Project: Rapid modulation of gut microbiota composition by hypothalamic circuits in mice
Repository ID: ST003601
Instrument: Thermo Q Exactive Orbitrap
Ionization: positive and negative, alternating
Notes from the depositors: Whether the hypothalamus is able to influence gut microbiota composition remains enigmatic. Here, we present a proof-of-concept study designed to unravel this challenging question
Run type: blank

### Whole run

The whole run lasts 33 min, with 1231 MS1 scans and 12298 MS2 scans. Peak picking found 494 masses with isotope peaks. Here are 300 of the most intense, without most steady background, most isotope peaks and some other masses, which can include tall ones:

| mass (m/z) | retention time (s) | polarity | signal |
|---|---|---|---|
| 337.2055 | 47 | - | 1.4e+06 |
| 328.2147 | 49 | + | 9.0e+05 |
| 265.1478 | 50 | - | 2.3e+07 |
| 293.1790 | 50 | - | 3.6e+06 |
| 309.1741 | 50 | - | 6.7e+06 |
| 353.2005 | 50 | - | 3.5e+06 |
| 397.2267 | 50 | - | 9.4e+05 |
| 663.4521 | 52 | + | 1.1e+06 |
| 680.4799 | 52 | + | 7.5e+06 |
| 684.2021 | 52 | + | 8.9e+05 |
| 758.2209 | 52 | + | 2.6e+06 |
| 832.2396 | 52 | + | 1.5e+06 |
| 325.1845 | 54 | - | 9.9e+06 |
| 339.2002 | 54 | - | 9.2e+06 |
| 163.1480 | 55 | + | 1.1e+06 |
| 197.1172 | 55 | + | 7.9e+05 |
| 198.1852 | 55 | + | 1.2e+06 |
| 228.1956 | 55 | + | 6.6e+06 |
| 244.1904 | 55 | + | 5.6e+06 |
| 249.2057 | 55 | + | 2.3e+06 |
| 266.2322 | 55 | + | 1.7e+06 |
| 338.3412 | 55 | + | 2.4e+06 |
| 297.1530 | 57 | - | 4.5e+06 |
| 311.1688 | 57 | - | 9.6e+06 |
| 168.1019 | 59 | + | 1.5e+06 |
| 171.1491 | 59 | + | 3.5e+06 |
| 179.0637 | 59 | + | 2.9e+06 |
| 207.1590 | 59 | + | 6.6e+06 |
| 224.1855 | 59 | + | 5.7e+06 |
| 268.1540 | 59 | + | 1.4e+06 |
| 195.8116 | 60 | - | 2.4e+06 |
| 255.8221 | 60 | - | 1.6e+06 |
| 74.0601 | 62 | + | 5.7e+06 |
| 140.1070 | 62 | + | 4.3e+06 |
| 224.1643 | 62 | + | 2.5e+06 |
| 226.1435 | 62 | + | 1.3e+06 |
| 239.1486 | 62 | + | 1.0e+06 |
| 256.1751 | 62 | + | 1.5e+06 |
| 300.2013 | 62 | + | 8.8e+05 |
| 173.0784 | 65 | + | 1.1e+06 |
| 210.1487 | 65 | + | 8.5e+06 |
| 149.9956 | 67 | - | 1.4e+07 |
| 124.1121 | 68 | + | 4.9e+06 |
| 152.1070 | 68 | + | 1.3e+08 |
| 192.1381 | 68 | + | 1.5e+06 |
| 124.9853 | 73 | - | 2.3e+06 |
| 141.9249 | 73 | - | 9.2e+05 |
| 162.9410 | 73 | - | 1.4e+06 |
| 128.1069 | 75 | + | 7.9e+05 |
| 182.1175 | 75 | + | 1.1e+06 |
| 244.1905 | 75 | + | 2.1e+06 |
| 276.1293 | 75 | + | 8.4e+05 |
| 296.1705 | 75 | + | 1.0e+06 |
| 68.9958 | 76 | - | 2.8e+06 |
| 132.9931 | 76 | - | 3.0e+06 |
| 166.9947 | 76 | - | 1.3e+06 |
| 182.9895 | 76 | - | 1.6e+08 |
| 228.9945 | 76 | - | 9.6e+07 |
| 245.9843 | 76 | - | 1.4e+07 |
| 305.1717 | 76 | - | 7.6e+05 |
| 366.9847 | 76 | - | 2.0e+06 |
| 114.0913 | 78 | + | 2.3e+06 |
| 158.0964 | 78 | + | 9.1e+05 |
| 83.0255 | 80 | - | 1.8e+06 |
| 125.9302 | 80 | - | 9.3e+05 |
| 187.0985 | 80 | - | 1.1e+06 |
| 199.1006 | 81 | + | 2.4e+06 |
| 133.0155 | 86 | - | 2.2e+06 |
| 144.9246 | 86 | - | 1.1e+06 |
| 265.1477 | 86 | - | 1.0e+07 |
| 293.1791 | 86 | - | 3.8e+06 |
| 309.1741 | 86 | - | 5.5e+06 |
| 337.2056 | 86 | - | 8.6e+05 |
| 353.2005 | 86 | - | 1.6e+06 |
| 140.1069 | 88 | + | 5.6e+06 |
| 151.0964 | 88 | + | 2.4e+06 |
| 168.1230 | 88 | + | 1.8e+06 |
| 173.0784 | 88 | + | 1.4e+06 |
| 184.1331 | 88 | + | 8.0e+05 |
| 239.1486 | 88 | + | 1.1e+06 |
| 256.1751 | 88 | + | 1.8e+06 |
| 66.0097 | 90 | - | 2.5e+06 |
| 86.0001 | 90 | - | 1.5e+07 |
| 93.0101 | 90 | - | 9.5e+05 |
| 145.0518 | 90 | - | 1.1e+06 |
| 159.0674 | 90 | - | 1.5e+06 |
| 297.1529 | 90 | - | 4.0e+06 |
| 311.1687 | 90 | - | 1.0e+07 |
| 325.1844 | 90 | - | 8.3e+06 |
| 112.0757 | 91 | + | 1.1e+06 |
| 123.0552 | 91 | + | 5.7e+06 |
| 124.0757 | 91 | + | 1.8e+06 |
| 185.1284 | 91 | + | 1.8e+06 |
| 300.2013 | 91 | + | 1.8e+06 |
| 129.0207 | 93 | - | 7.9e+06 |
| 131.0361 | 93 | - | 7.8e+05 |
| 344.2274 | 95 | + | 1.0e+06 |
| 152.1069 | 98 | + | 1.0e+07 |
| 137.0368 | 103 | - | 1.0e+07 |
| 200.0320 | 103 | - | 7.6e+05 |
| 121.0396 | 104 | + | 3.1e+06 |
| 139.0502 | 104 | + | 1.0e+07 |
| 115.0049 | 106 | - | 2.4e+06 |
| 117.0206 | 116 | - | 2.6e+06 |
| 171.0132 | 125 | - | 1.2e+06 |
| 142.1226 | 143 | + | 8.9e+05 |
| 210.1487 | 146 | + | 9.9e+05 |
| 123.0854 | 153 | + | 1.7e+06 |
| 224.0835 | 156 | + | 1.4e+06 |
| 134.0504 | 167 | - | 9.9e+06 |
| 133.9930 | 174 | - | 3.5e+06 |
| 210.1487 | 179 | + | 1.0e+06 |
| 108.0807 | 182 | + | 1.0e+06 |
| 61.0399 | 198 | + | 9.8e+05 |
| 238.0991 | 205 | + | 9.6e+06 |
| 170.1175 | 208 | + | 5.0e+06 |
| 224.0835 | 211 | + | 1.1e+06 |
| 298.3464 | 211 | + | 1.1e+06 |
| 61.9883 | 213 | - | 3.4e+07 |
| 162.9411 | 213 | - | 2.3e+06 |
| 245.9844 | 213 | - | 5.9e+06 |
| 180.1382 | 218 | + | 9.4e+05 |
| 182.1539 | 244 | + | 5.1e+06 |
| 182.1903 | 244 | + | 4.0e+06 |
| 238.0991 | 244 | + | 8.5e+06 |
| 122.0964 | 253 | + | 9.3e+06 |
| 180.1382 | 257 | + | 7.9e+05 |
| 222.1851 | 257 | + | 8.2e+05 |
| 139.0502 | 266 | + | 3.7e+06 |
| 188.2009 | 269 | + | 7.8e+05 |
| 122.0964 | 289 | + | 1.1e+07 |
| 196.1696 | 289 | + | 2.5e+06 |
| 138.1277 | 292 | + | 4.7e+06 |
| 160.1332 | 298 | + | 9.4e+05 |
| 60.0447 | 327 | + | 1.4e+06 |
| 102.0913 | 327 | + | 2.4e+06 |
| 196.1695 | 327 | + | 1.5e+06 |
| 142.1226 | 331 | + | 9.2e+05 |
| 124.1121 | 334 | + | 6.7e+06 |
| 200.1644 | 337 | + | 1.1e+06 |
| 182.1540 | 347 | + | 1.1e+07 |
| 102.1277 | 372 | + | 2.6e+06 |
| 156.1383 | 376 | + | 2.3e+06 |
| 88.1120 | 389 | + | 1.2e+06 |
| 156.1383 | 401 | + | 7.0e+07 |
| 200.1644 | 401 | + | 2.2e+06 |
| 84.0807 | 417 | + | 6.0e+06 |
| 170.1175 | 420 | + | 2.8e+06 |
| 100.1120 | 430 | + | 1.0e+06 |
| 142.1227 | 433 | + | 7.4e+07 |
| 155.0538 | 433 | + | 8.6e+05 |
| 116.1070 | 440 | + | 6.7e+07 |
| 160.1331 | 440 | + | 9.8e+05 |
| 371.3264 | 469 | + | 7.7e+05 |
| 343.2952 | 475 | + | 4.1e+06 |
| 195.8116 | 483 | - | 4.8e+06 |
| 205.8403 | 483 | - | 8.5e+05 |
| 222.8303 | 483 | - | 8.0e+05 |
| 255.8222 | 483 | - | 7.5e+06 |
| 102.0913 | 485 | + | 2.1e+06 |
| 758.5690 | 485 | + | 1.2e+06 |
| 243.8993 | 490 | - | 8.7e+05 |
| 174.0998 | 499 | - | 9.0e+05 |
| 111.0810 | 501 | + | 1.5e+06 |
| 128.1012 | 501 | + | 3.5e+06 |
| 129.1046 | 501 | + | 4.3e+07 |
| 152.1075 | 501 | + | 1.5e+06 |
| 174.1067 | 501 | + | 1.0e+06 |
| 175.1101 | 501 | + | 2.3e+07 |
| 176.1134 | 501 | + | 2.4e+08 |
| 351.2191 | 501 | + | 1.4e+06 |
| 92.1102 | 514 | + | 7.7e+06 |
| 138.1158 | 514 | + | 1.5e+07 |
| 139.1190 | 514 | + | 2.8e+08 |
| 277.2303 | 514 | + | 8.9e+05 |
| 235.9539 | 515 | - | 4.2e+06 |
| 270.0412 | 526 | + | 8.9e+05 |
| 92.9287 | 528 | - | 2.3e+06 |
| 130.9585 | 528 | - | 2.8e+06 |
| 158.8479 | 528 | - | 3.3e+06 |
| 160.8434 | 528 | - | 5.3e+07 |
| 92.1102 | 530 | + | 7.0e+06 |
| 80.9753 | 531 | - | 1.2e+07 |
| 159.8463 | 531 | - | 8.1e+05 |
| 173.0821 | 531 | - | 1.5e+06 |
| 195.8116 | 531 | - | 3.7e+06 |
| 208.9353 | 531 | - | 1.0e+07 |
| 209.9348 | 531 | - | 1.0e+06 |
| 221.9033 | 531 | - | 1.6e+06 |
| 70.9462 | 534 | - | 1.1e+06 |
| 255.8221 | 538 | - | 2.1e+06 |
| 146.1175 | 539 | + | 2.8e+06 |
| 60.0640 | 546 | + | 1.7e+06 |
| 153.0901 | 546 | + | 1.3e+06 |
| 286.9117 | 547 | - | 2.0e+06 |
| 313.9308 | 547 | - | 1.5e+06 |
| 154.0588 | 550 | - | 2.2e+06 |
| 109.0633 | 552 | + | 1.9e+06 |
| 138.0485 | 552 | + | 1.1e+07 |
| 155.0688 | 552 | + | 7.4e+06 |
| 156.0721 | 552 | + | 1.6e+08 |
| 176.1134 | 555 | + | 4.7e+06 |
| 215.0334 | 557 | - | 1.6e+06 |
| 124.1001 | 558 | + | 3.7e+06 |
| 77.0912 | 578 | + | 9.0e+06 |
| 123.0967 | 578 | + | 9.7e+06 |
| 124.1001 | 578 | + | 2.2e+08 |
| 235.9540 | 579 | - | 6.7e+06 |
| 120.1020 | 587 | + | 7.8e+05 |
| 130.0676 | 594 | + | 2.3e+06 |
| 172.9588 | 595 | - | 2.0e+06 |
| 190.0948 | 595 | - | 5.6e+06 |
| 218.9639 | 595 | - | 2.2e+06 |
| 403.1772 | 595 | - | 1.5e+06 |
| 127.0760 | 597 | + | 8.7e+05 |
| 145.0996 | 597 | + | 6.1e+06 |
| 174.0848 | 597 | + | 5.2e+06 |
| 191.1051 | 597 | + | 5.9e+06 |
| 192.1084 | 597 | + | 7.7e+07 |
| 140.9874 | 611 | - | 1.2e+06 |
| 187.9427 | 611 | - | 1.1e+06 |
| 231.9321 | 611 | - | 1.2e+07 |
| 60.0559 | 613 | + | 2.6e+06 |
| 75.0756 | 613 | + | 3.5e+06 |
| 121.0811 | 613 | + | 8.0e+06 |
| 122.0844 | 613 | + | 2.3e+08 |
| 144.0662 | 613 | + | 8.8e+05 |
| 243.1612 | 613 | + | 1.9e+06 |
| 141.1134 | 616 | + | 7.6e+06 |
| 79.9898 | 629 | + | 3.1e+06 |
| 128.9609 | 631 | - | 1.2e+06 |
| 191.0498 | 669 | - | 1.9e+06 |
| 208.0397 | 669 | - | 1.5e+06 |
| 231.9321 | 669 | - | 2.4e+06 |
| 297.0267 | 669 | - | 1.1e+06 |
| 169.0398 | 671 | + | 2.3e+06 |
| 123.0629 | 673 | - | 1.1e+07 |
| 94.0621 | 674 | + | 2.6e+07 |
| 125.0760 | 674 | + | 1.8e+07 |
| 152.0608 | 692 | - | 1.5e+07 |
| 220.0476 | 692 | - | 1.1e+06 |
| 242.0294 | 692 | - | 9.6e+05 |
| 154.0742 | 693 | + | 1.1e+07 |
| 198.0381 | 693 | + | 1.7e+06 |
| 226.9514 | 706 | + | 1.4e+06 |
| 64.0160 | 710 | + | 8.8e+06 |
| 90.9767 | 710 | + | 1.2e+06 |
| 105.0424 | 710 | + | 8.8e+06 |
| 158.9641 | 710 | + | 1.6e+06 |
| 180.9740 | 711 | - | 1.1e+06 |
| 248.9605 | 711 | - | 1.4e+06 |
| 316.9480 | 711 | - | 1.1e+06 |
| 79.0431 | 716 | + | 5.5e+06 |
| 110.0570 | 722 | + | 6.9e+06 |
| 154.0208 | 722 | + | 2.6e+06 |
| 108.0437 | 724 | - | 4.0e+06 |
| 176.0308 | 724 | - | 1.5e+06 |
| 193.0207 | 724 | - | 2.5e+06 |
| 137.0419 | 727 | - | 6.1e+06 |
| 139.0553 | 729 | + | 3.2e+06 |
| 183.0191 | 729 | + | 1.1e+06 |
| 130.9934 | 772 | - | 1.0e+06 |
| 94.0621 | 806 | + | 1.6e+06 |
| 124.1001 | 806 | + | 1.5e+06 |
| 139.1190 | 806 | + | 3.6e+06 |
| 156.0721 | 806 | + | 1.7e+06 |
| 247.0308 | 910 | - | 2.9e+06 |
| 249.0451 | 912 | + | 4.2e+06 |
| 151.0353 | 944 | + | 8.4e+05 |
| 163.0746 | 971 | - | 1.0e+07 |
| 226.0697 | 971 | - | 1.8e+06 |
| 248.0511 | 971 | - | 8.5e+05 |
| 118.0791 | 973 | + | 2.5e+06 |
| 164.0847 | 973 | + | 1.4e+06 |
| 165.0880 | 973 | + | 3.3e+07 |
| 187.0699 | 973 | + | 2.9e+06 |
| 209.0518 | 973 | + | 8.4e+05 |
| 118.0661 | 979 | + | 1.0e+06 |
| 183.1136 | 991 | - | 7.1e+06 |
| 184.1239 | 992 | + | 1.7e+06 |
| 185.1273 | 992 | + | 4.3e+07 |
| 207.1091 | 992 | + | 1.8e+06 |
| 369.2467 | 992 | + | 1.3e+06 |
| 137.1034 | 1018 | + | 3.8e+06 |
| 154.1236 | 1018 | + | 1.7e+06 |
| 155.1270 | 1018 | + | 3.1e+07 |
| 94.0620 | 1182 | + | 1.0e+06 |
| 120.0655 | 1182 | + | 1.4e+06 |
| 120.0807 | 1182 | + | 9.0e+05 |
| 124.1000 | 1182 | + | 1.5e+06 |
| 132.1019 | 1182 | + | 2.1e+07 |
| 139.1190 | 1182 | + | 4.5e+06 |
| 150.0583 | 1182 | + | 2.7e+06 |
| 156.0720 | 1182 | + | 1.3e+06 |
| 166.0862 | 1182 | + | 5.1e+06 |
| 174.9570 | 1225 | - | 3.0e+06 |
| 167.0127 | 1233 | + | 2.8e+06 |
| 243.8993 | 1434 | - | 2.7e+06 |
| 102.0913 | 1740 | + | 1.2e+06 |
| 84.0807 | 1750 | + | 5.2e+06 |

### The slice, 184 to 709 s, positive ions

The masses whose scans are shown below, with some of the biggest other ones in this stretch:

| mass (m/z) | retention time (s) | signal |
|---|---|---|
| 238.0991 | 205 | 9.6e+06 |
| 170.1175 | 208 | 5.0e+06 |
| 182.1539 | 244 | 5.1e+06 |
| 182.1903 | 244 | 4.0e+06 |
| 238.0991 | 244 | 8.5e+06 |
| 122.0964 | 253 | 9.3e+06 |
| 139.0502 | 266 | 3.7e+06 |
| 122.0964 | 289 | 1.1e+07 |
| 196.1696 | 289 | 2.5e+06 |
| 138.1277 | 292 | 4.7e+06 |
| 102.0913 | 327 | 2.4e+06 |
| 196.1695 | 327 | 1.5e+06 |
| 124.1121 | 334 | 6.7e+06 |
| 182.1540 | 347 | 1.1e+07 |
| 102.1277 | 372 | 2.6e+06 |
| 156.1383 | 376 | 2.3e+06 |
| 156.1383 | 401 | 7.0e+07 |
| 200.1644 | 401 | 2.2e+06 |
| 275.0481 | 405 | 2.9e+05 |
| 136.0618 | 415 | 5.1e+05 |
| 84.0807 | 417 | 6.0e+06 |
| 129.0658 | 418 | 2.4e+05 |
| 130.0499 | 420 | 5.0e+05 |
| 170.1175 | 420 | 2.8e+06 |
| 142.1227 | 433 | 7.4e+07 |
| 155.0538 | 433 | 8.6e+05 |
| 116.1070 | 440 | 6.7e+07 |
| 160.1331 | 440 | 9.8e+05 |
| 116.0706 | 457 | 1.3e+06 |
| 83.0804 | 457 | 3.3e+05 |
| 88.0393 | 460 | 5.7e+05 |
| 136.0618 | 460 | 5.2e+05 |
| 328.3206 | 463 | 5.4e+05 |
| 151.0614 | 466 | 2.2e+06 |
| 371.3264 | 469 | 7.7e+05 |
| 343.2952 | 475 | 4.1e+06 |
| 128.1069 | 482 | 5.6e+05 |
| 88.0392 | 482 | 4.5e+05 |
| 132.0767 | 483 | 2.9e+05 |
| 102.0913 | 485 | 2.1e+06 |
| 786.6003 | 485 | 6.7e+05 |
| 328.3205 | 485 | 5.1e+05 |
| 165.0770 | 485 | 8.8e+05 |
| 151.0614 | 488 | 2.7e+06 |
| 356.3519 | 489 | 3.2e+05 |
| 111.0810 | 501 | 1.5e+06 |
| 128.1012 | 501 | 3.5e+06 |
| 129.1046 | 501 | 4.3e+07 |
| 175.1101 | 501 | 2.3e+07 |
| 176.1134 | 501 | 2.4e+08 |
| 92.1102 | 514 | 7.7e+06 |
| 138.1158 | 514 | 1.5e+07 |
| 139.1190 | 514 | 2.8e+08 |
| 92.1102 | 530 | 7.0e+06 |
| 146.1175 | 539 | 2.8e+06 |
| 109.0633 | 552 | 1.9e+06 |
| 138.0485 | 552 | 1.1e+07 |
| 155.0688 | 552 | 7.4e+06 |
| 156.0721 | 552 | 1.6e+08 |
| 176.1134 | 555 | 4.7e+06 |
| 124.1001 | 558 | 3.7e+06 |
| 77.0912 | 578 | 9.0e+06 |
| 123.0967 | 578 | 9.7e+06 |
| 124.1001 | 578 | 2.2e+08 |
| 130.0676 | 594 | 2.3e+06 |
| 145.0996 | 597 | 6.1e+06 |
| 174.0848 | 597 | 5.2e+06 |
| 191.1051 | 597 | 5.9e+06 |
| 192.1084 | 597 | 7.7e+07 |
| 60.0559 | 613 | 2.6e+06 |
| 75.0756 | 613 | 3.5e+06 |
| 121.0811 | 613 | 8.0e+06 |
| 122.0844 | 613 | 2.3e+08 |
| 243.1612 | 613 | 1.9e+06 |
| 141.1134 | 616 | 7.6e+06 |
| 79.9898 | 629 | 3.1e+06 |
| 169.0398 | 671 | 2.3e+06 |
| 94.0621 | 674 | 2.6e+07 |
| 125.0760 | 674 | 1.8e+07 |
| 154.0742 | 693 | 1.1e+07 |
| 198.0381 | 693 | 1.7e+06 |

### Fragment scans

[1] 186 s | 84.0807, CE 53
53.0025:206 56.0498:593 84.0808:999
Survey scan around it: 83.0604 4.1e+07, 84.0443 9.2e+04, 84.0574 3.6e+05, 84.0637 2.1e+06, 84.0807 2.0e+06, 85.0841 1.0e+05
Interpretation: Composition C5H10N+; not identified further. Estimated probability 1.00.
Peak assignments:
  84.0808: C5H10N+ precursor
  56.0498: C3H6N+ (loss of C2H4)
Structure candidates for C5H11NO [M+H-H2O]+, most likely first:
  0.20 Isovaleramide, CC(C)CC(N)=O
  0.05 N-Butylformamide, CCCCNC=O
  0.75 not listed

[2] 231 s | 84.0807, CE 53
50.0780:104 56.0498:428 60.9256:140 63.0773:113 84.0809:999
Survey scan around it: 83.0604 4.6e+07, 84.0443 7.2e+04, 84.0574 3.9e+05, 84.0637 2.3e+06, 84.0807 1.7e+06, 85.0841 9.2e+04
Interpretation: Ion C5H10N+, likely [M+H]+ of C5H9N; structure open. Estimated probability 0.83. The spectrum may be mixed.
Peak assignments:
  84.0809: C5H10N+ precursor
  56.0498: C3H6N+ (loss of C2H4)
Structure candidates for C5H9N [M+H]+, most likely first:
  0.35 Pentanenitrile, CCCCC#N
  0.65 not listed

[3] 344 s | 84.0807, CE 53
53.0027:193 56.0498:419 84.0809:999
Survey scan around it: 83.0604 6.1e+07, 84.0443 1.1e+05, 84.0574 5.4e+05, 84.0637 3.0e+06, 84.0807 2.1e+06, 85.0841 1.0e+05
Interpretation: Composition C5H10N+; not identified further. Estimated probability 1.00.
Peak assignments:
  84.0809: C5H10N+ precursor
  56.0498: C3H6N+ (loss of C2H4)
Structure candidates for C5H11NO [M+H-H2O]+, most likely first:
  0.20 Isovaleramide, CC(C)CC(N)=O
  0.05 N-Butylformamide, CCCCNC=O
  0.75 not listed

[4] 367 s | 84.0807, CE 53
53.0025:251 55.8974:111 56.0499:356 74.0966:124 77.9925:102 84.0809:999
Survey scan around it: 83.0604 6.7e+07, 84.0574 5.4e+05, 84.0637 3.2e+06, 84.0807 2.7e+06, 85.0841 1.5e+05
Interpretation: Ion C5H10N+, likely [M+H]+ of C5H9N; structure open. The spectrum may be mixed.

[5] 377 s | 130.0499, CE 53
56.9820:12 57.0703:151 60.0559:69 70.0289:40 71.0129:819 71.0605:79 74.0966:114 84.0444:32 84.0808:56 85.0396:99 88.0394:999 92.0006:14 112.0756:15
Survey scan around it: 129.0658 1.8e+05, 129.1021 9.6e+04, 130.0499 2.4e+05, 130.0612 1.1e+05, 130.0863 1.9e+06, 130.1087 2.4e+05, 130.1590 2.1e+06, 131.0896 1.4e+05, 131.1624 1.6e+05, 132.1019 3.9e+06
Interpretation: Ion C5H8NO3+, likely [M+H]+ of C5H7NO3; structure open. Estimated probability 0.88. The spectrum may be mixed.
Peak assignments:
  88.0394: C3H6NO2+ (loss of C2H2O)
  71.0129: C3H3O2+ (loss of C2H5NO)
  70.0289: C3H4NO+ (loss of C2H4O2)

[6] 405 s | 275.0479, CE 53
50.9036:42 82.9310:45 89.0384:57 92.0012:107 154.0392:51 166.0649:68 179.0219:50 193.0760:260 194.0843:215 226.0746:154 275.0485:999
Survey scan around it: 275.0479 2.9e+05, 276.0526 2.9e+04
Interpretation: [M+H]+ of C13H10N2O3S; best candidate, uncertain: Ensulizole, O=S(=O)(O)c1ccc2nc(-c3ccccc3)[nH]c2c1. Estimated probability 0.69.
Peak assignments:
  275.0485: C13H11N2O3S+ precursor
  226.0746: C13H10N2O2+•
  194.0843: C13H10N2+•
  193.0760: C13H9N2+ (loss of H2O3S)
  166.0649: C12H8N+
  92.0012: C4N2O+•
  89.0384: C7H5+
Structure candidates for C13H10N2O3S [M+H]+, most likely first:
  0.69 Ensulizole, O=S(=O)(O)c1ccc2nc(-c3ccccc3)[nH]c2c1
  0.31 not listed

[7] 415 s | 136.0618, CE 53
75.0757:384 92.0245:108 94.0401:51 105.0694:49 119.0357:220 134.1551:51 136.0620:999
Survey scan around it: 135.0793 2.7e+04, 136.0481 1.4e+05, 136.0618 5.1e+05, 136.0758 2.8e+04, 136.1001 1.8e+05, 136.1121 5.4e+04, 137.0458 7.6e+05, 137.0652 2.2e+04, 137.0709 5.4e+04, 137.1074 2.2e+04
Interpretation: Composition C5H6N5+; not identified further.

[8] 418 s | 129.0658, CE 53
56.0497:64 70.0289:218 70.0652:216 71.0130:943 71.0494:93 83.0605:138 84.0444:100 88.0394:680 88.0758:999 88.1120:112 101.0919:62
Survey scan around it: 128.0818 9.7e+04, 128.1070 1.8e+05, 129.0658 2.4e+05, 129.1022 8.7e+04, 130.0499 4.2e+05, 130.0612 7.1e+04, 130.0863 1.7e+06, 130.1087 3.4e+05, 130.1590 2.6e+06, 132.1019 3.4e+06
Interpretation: Composition C5H9N2O2+; not identified further. Estimated probability 1.00. Likely class: Carboxylic acids and derivatives.
Peak assignments:
  88.0394: C3H6NO2+ (loss of C2H3N)
  84.0444: C4H6NO+ (loss of CH3NO)
  83.0605: C4H7N2+ (loss of CH2O2)
  71.0494: C4H7O+ (loss of CH2N2O)
  71.0130: C3H3O2+ (loss of C2H6N2)
  70.0652: C4H8N+ (loss of CHNO2)
  70.0289: C3H4NO+ (loss of C2H5NO)
  56.0497: C3H6N+ (loss of C2H3NO2)

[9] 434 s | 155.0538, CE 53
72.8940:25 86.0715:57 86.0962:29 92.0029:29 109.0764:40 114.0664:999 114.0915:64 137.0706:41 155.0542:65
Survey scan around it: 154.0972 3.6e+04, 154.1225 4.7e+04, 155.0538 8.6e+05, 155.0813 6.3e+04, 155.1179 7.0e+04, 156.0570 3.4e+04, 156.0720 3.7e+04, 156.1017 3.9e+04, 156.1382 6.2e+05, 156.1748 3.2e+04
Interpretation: Unassigned.

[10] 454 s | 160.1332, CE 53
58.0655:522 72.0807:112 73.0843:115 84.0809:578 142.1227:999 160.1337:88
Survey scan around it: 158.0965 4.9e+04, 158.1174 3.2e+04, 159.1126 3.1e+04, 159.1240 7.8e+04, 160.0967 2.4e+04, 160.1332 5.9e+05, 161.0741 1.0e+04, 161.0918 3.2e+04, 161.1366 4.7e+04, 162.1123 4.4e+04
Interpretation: Composition C8H18NO2+; not identified further. Estimated probability 0.99.
Peak assignments:
  160.1337: C8H18NO2+ precursor
  142.1227: C8H16NO+ (loss of H2O)
  84.0809: C5H10N+ (loss of C3H8O2)
  72.0807: C4H10N+ (loss of C4H8O2)
  58.0655: C3H8N+

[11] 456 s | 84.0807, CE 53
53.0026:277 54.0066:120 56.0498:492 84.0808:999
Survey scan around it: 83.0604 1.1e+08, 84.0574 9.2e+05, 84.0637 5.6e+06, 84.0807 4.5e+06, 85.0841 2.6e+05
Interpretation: Composition C5H10N+; not identified further. Estimated probability 1.00.
Peak assignments:
  84.0808: C5H10N+ precursor
  56.0498: C3H6N+ (loss of C2H4)

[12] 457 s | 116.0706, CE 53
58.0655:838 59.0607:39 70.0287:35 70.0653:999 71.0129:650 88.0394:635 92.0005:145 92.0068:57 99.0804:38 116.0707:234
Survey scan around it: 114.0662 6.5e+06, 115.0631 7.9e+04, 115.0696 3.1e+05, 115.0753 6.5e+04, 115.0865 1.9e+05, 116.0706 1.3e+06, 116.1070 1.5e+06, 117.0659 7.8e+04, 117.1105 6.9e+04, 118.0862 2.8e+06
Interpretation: Ion C5H10NO2+, likely [M+H]+ of C5H9NO2; structure open. Estimated probability 0.95.
Peak assignments:
  116.0707: C5H10NO2+ precursor
  88.0394: C3H6NO2+ (loss of C2H4)
  71.0129: C3H3O2+ (loss of C2H7N)
  70.0653: C4H8N+ (loss of CH2O2)
  58.0655: C3H8N+ (loss of C2H2O2)

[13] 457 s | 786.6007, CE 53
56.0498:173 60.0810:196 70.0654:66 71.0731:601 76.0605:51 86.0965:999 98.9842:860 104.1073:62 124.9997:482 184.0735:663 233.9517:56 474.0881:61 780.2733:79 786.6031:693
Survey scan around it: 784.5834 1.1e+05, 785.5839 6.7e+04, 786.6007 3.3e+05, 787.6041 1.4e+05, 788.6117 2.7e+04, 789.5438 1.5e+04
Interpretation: Lipid: PC 36:2 (C44H84NO8P, [M+H]+).
Peak assignments:
  786.6031: C44H85NO8P+ precursor
  184.0735: C5H15NO4P+
  124.9997: C2H6O4P+
  104.1073: C5H14NO+
  98.9842: H4O4P+
  86.0965: C5H12N+
  70.0654: C4H8N+
  60.0810: C3H10N+
  56.0498: C3H6N+

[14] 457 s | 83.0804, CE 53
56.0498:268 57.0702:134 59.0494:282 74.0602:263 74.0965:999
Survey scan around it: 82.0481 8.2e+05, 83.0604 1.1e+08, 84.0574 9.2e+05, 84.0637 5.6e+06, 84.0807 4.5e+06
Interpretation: Not annotated. The spectrum may be mixed.

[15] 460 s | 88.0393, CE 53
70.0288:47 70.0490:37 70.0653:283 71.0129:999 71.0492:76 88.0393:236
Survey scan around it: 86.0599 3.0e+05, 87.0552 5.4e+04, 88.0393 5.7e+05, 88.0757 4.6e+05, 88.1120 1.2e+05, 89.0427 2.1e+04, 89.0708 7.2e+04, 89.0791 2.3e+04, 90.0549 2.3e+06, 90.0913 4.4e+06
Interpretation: Composition C3H6NO2+; not identified further. Estimated probability 1.00.
Peak assignments:
  88.0393: C3H6NO2+ precursor
  71.0129: C3H3O2+ (loss of NH3)
  70.0288: C3H4NO+ (loss of H2O)

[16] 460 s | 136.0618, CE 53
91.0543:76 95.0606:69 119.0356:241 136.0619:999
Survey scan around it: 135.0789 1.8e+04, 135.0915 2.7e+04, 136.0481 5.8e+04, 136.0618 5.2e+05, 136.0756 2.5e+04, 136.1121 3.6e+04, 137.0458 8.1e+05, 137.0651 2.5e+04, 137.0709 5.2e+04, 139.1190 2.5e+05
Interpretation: Composition C5H6N5+; not identified further. Estimated probability 1.00.
Peak assignments:
  136.0619: C5H6N5+ precursor
  119.0356: C5H3N4+ (loss of NH3)

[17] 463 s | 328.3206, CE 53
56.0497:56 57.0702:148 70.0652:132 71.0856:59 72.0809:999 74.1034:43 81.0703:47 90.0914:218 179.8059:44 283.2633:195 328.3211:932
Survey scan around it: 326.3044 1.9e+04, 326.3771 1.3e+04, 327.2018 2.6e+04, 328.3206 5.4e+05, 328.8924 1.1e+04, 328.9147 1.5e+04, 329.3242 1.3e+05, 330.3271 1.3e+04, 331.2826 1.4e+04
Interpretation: Ion C20H42NO2+, likely [M+H]+ of C20H41NO2; structure open. Estimated probability 0.97.
Peak assignments:
  328.3211: C20H42NO2+ precursor
  283.2633: C18H35O2+ (loss of C2H7N)
  90.0914: C4H12NO+
  81.0703: C6H9+
  72.0809: C4H10N+
  71.0856: C5H11+
  70.0652: C4H8N+
  57.0702: C4H9+
  56.0497: C3H6N+
Structure candidates for C20H41NO2 [M+H]+, most likely first:
  0.16 2-(dimethylamino)ethyl hexadecanoate, CCCCCCCCCCCCCCCC(=O)OCCN(C)C
  0.09 1-(dimethylamino)ethyl hexadecanoate, CCCCCCCCCCCCCCCC(=O)OC(C)N(C)C
  0.75 not listed

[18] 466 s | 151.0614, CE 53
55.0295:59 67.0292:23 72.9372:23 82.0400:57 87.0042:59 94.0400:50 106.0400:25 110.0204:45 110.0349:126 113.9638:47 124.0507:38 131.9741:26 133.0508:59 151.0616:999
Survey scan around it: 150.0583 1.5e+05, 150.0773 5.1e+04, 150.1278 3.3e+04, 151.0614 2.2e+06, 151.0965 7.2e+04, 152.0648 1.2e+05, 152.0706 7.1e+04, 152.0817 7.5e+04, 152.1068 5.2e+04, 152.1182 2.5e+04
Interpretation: Composition C6H7N4O+; not identified further. Estimated probability 1.00. Likely class: Imidazopyrimidines.
Peak assignments:
  151.0616: C6H7N4O+ precursor
  133.0508: C6H5N4+ (loss of H2O)
  124.0507: C5H6N3O+ (loss of HCN)
  110.0349: C4H4N3O+ (loss of C2H3N)
  106.0400: C5H4N3+ (loss of CH3NO)
  94.0400: C4H4N3+ (loss of C2H3NO)
  82.0400: C3H4N3+ (loss of C3H3NO)
  67.0292: C3H3N2+ (loss of C3H4N2O)
  55.0295: C2H3N2+ (loss of C4H4N2O)

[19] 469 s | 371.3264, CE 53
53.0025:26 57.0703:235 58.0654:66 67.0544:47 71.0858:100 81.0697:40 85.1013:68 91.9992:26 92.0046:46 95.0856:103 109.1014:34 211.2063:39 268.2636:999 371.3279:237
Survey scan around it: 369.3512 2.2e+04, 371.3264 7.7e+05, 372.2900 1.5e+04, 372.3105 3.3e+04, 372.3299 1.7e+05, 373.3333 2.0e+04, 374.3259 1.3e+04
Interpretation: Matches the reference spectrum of Myristamidopropyl betaine. Formula C21H43N2O3, ion [M]+, structure CCCCCCCCCCCCCC(=O)NCCC[N+](C)(C)CC(=O)O. Chain, branch and double-bond positions are not determined.
Peak assignments:
  371.3279: C21H43N2O3+ precursor
  268.2636: C17H34NO+
  109.1014: C8H13+
  95.0856: C7H11+
  85.1013: C6H13+
  81.0697: C6H9+
  71.0858: C5H11+
  67.0544: C5H7+
  57.0703: C4H9+

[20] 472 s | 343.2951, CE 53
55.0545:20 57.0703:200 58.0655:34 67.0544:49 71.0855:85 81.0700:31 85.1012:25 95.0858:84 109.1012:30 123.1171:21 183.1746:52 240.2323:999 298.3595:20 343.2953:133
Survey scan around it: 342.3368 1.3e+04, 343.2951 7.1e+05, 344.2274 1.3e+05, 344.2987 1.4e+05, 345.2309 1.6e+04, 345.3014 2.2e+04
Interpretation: [M+H]+ of Lauramidopropyl betaine (C19H38N2O3); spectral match. C(CNC(=O)CCCCCCCCCCC)C[N+](C)(C)CC(=O)[O-] Branching and double-bond position are not determined by this spectrum.
Peak assignments:
  343.2953: C19H39N2O3+ precursor
  240.2323: C15H30NO+
  183.1746: C12H23O+
  109.1012: C8H13+
  95.0858: C7H11+
  85.1012: C6H13+
  81.0700: C6H9+
  71.0855: C5H11+
  67.0544: C5H7+
  58.0655: C3H8N+
  57.0703: C4H9+

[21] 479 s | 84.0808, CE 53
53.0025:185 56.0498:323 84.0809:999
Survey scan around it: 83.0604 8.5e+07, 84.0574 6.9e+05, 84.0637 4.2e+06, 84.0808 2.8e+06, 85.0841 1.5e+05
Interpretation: Composition C5H10N+; not identified further. Estimated probability 1.00.
Peak assignments:
  84.0809: C5H10N+ precursor
  56.0498: C3H6N+ (loss of C2H4)
Structure candidates for C5H11NO [M+H-H2O]+, most likely first:
  0.20 Isovaleramide, CC(C)CC(N)=O
  0.05 N-Butylformamide, CCCCNC=O
  0.75 not listed

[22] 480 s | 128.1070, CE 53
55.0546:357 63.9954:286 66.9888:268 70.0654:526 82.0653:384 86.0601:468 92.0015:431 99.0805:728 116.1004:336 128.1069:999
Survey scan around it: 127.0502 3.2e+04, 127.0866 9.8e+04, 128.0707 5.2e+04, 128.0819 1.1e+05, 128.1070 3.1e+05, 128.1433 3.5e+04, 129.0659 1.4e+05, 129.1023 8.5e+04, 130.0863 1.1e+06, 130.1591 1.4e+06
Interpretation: Composition C7H14NO+; not identified further. Estimated probability 0.93.
Peak assignments:
  128.1069: C7H14NO+ precursor
  99.0805: C6H11O+ (loss of CH3N)
  86.0601: C4H8NO+ (loss of C3H6)
  82.0653: C5H8N+ (loss of C2H6O)
  70.0654: C4H8N+ (loss of C3H6O)
  55.0546: C4H7+ (loss of C3H7NO)

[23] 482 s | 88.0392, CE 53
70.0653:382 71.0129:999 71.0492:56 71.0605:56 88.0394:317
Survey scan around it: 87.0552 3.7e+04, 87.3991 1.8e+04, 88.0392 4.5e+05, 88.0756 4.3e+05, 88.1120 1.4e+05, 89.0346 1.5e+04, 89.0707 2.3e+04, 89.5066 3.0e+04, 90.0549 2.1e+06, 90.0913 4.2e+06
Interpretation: Composition C3H6NO2+; not identified further. Estimated probability 1.00.
Peak assignments:
  88.0394: C3H6NO2+ precursor
  71.0129: C3H3O2+ (loss of NH3)

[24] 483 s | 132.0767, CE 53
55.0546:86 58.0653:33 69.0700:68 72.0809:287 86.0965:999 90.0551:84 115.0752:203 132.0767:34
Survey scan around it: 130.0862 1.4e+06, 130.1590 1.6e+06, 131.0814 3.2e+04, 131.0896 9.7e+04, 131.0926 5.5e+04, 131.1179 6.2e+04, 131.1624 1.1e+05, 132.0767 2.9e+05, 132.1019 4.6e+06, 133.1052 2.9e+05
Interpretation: Composition C4H10N3O2+; not identified further. Some main peaks are unassigned, so the spectrum may be mixed. The spectrum may be mixed.

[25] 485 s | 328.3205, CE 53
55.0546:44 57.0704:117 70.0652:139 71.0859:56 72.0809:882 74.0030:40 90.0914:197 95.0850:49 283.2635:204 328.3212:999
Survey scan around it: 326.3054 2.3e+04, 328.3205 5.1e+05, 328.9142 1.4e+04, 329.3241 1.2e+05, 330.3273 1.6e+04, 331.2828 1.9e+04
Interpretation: Ion C20H42NO2+, likely [M+H]+ of C20H41NO2; structure open. Estimated probability 0.97. Likely class: Fatty Acyls.
Peak assignments:
  328.3212: C20H42NO2+ precursor
  283.2635: C18H35O2+ (loss of C2H7N)
  95.0850: C7H11+
  90.0914: C4H12NO+
  72.0809: C4H10N+
  71.0859: C5H11+
  70.0652: C4H8N+
  57.0704: C4H9+
  55.0546: C4H7+
Structure candidates for C20H41NO2 [M+H]+, most likely first:
  0.16 2-(dimethylamino)ethyl hexadecanoate, CCCCCCCCCCCCCCCC(=O)OCCN(C)C
  0.09 1-(dimethylamino)ethyl hexadecanoate, CCCCCCCCCCCCCCCC(=O)OC(C)N(C)C
  0.75 not listed

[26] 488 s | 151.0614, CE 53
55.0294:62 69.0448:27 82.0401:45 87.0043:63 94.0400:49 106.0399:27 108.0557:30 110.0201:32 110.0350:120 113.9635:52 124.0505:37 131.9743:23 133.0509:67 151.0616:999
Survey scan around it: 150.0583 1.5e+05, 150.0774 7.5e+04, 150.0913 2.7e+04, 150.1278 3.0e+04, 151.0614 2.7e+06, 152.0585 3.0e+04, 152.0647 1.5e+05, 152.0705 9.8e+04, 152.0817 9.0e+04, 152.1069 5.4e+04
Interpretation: Composition C6H7N4O+; not identified further. Estimated probability 1.00. Likely class: Imidazopyrimidines.
Peak assignments:
  151.0616: C6H7N4O+ precursor
  133.0509: C6H5N4+ (loss of H2O)
  124.0505: C5H6N3O+ (loss of HCN)
  110.0350: C4H4N3O+ (loss of C2H3N)
  108.0557: C5H6N3+ (loss of HNCO)
  106.0399: C5H4N3+ (loss of CH3NO)
  94.0400: C4H4N3+ (loss of C2H3NO)
  82.0401: C3H4N3+ (loss of C3H3NO)
  69.0448: C3H5N2+ (loss of C3H2N2O)
  55.0294: C2H3N2+ (loss of C4H4N2O)

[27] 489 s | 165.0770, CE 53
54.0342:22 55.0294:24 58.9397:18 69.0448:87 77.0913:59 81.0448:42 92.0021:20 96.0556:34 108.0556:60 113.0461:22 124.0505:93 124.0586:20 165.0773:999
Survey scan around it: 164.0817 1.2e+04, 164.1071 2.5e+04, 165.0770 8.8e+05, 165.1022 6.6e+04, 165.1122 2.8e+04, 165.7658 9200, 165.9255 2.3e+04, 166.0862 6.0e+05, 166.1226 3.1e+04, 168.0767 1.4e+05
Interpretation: Composition C7H9N4O+; not identified further. Estimated probability 1.00. Likely class: Imidazopyrimidines.
Peak assignments:
  165.0773: C7H9N4O+ precursor
  124.0505: C5H6N3O+ (loss of C2H3N)
  108.0556: C5H6N3+ (loss of C2H3NO)
  96.0556: C4H6N3+ (loss of C3H3NO)
  81.0448: C4H5N2+ (loss of C3H4N2O)
  69.0448: C3H5N2+ (loss of C4H4N2O)
  55.0294: C2H3N2+
  54.0342: C3H4N+

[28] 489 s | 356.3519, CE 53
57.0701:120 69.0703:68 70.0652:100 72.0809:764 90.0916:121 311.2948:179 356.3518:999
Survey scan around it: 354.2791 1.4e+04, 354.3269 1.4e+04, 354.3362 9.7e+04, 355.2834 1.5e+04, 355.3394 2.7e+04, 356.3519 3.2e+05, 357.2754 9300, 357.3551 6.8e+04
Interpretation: Ion C22H46NO2+, likely [M+H]+ of C22H45NO2; structure open. Estimated probability 0.99. Likely class: Fatty Acyls.
Peak assignments:
  356.3518: C22H46NO2+ precursor
  311.2948: C20H39O2+ (loss of C2H7N)
  90.0916: C4H12NO+
  72.0809: C4H10N+
  70.0652: C4H8N+
  69.0703: C5H9+
  57.0701: C4H9+
Structure candidates for C22H45NO2 [M+H]+, most likely first:
  0.28 2-(dimethylamino)ethyl octadecanoate, CCCCCCCCCCCCCCCCCC(=O)OCCN(C)C
  0.04 1-(dimethylamino)ethyl octadecanoate, CCCCCCCCCCCCCCCCCC(=O)OC(C)N(C)C
  0.68 not listed

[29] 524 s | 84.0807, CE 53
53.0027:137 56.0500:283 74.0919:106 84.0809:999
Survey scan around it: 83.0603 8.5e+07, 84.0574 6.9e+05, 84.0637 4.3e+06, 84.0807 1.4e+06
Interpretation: Composition C5H10N+; not identified further. Estimated probability 1.00.
Peak assignments:
  84.0809: C5H10N+ precursor
  56.0500: C3H6N+ (loss of C2H4)
Structure candidates for C5H11NO [M+H-H2O]+, most likely first:
  0.28 N-Butylformamide, CCCCNC=O
  0.10 Isovaleramide, CC(C)CC(N)=O
  0.06 N-Isobutylformamide, CC(C)CNC=O
  0.05 N-propylacetamide, CCCNC(C)=O
  0.05 Pentanamide, CCCCC(N)=O
  0.46 not listed

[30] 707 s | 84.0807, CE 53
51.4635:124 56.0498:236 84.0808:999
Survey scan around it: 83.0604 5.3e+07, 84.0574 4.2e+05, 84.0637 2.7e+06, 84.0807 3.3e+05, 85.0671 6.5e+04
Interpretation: Ion C5H10N+, likely [M+H]+ of C5H9N; structure open. A better scan would help confirm this. Estimated probability 0.72. The spectrum may be mixed.
Peak assignments:
  84.0808: C5H10N+ precursor
  56.0498: C3H6N+ (loss of C2H4)
Structure candidates for C5H9N [M+H]+, most likely first:
  0.23 Pentanenitrile, CCCCC#N
  0.07 1,2,3,6-Tetrahydropyridine, C1=CCNCC1
  0.04 2-Methylbutyronitrile, CCC(C)C#N
  0.66 not listed

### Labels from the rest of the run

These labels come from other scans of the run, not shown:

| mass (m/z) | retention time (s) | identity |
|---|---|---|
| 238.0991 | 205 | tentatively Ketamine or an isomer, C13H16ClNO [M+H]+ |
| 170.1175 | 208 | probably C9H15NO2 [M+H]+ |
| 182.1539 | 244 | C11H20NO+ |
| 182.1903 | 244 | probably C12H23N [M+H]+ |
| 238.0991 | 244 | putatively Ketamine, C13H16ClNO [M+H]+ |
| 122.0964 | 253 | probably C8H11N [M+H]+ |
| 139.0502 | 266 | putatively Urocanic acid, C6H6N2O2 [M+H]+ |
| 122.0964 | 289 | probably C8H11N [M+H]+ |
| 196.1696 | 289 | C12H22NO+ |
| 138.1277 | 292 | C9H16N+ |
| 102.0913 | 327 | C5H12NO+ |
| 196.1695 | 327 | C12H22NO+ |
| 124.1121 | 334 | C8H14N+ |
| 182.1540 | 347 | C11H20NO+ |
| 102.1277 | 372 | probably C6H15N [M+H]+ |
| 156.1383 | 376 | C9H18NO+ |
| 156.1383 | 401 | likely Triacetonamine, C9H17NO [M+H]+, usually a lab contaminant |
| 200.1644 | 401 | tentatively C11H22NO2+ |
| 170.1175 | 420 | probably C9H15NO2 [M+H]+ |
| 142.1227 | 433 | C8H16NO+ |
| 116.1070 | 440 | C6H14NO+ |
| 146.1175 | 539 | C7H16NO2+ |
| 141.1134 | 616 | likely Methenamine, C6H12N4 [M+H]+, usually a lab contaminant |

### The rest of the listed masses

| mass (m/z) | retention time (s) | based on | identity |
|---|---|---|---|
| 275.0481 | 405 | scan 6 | tentatively Ensulizole, C13H10N2O3S [M+H]+, usually a lab contaminant |
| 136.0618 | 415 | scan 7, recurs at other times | probably C5H6N5+ (perhaps background, or a peak's tail) |
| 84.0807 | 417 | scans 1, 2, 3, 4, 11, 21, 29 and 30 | probably C5H9N [M+H]+ (the spectrum may be mixed) |
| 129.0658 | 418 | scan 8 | C5H9N2O2+ |
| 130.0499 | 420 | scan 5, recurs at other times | probably C5H7NO3 [M+H]+ (the spectrum may be mixed) (perhaps background, or a peak's tail) |
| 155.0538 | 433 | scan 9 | unknown |
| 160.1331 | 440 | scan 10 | C8H18NO2+ |
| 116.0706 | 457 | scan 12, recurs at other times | probably C5H9NO2 [M+H]+ (perhaps background, or a peak's tail) |
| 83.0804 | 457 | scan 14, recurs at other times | unknown (perhaps background, or a peak's tail) |
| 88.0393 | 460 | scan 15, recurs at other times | C3H6NO2+ (perhaps background, or a peak's tail) |
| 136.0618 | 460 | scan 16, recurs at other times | C5H6N5+ (perhaps background, or a peak's tail) |
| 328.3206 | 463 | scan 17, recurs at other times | probably C20H41NO2 [M+H]+ (perhaps background, or a peak's tail) |
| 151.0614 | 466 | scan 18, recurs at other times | C6H7N4O+ (perhaps background, or a peak's tail) |
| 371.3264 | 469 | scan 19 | putatively Myristamidopropyl betaine or an isomer, C21H43N2O3 [M]+, usually a lab contaminant |
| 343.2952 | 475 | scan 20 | putatively Lauramidopropyl betaine or an isomer, C19H38N2O3 [M+H]+, usually a lab contaminant |
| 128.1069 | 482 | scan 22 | C7H14NO+ |
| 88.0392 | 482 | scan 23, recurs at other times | C3H6NO2+ (perhaps background, or a peak's tail) |
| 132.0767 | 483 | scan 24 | probably C4H10N3O2+ (the spectrum may be mixed) |
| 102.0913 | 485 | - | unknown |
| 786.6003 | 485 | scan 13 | PC 36:2, C44H84NO8P [M+H]+ |
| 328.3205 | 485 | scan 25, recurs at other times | probably C20H41NO2 [M+H]+ (perhaps background, or a peak's tail) |
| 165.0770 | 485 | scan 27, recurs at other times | C7H9N4O+ (perhaps background, or a peak's tail) |
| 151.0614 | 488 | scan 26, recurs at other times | C6H7N4O+ (perhaps background, or a peak's tail) |
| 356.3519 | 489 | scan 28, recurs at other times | probably C22H45NO2 [M+H]+ (perhaps background, or a peak's tail) |
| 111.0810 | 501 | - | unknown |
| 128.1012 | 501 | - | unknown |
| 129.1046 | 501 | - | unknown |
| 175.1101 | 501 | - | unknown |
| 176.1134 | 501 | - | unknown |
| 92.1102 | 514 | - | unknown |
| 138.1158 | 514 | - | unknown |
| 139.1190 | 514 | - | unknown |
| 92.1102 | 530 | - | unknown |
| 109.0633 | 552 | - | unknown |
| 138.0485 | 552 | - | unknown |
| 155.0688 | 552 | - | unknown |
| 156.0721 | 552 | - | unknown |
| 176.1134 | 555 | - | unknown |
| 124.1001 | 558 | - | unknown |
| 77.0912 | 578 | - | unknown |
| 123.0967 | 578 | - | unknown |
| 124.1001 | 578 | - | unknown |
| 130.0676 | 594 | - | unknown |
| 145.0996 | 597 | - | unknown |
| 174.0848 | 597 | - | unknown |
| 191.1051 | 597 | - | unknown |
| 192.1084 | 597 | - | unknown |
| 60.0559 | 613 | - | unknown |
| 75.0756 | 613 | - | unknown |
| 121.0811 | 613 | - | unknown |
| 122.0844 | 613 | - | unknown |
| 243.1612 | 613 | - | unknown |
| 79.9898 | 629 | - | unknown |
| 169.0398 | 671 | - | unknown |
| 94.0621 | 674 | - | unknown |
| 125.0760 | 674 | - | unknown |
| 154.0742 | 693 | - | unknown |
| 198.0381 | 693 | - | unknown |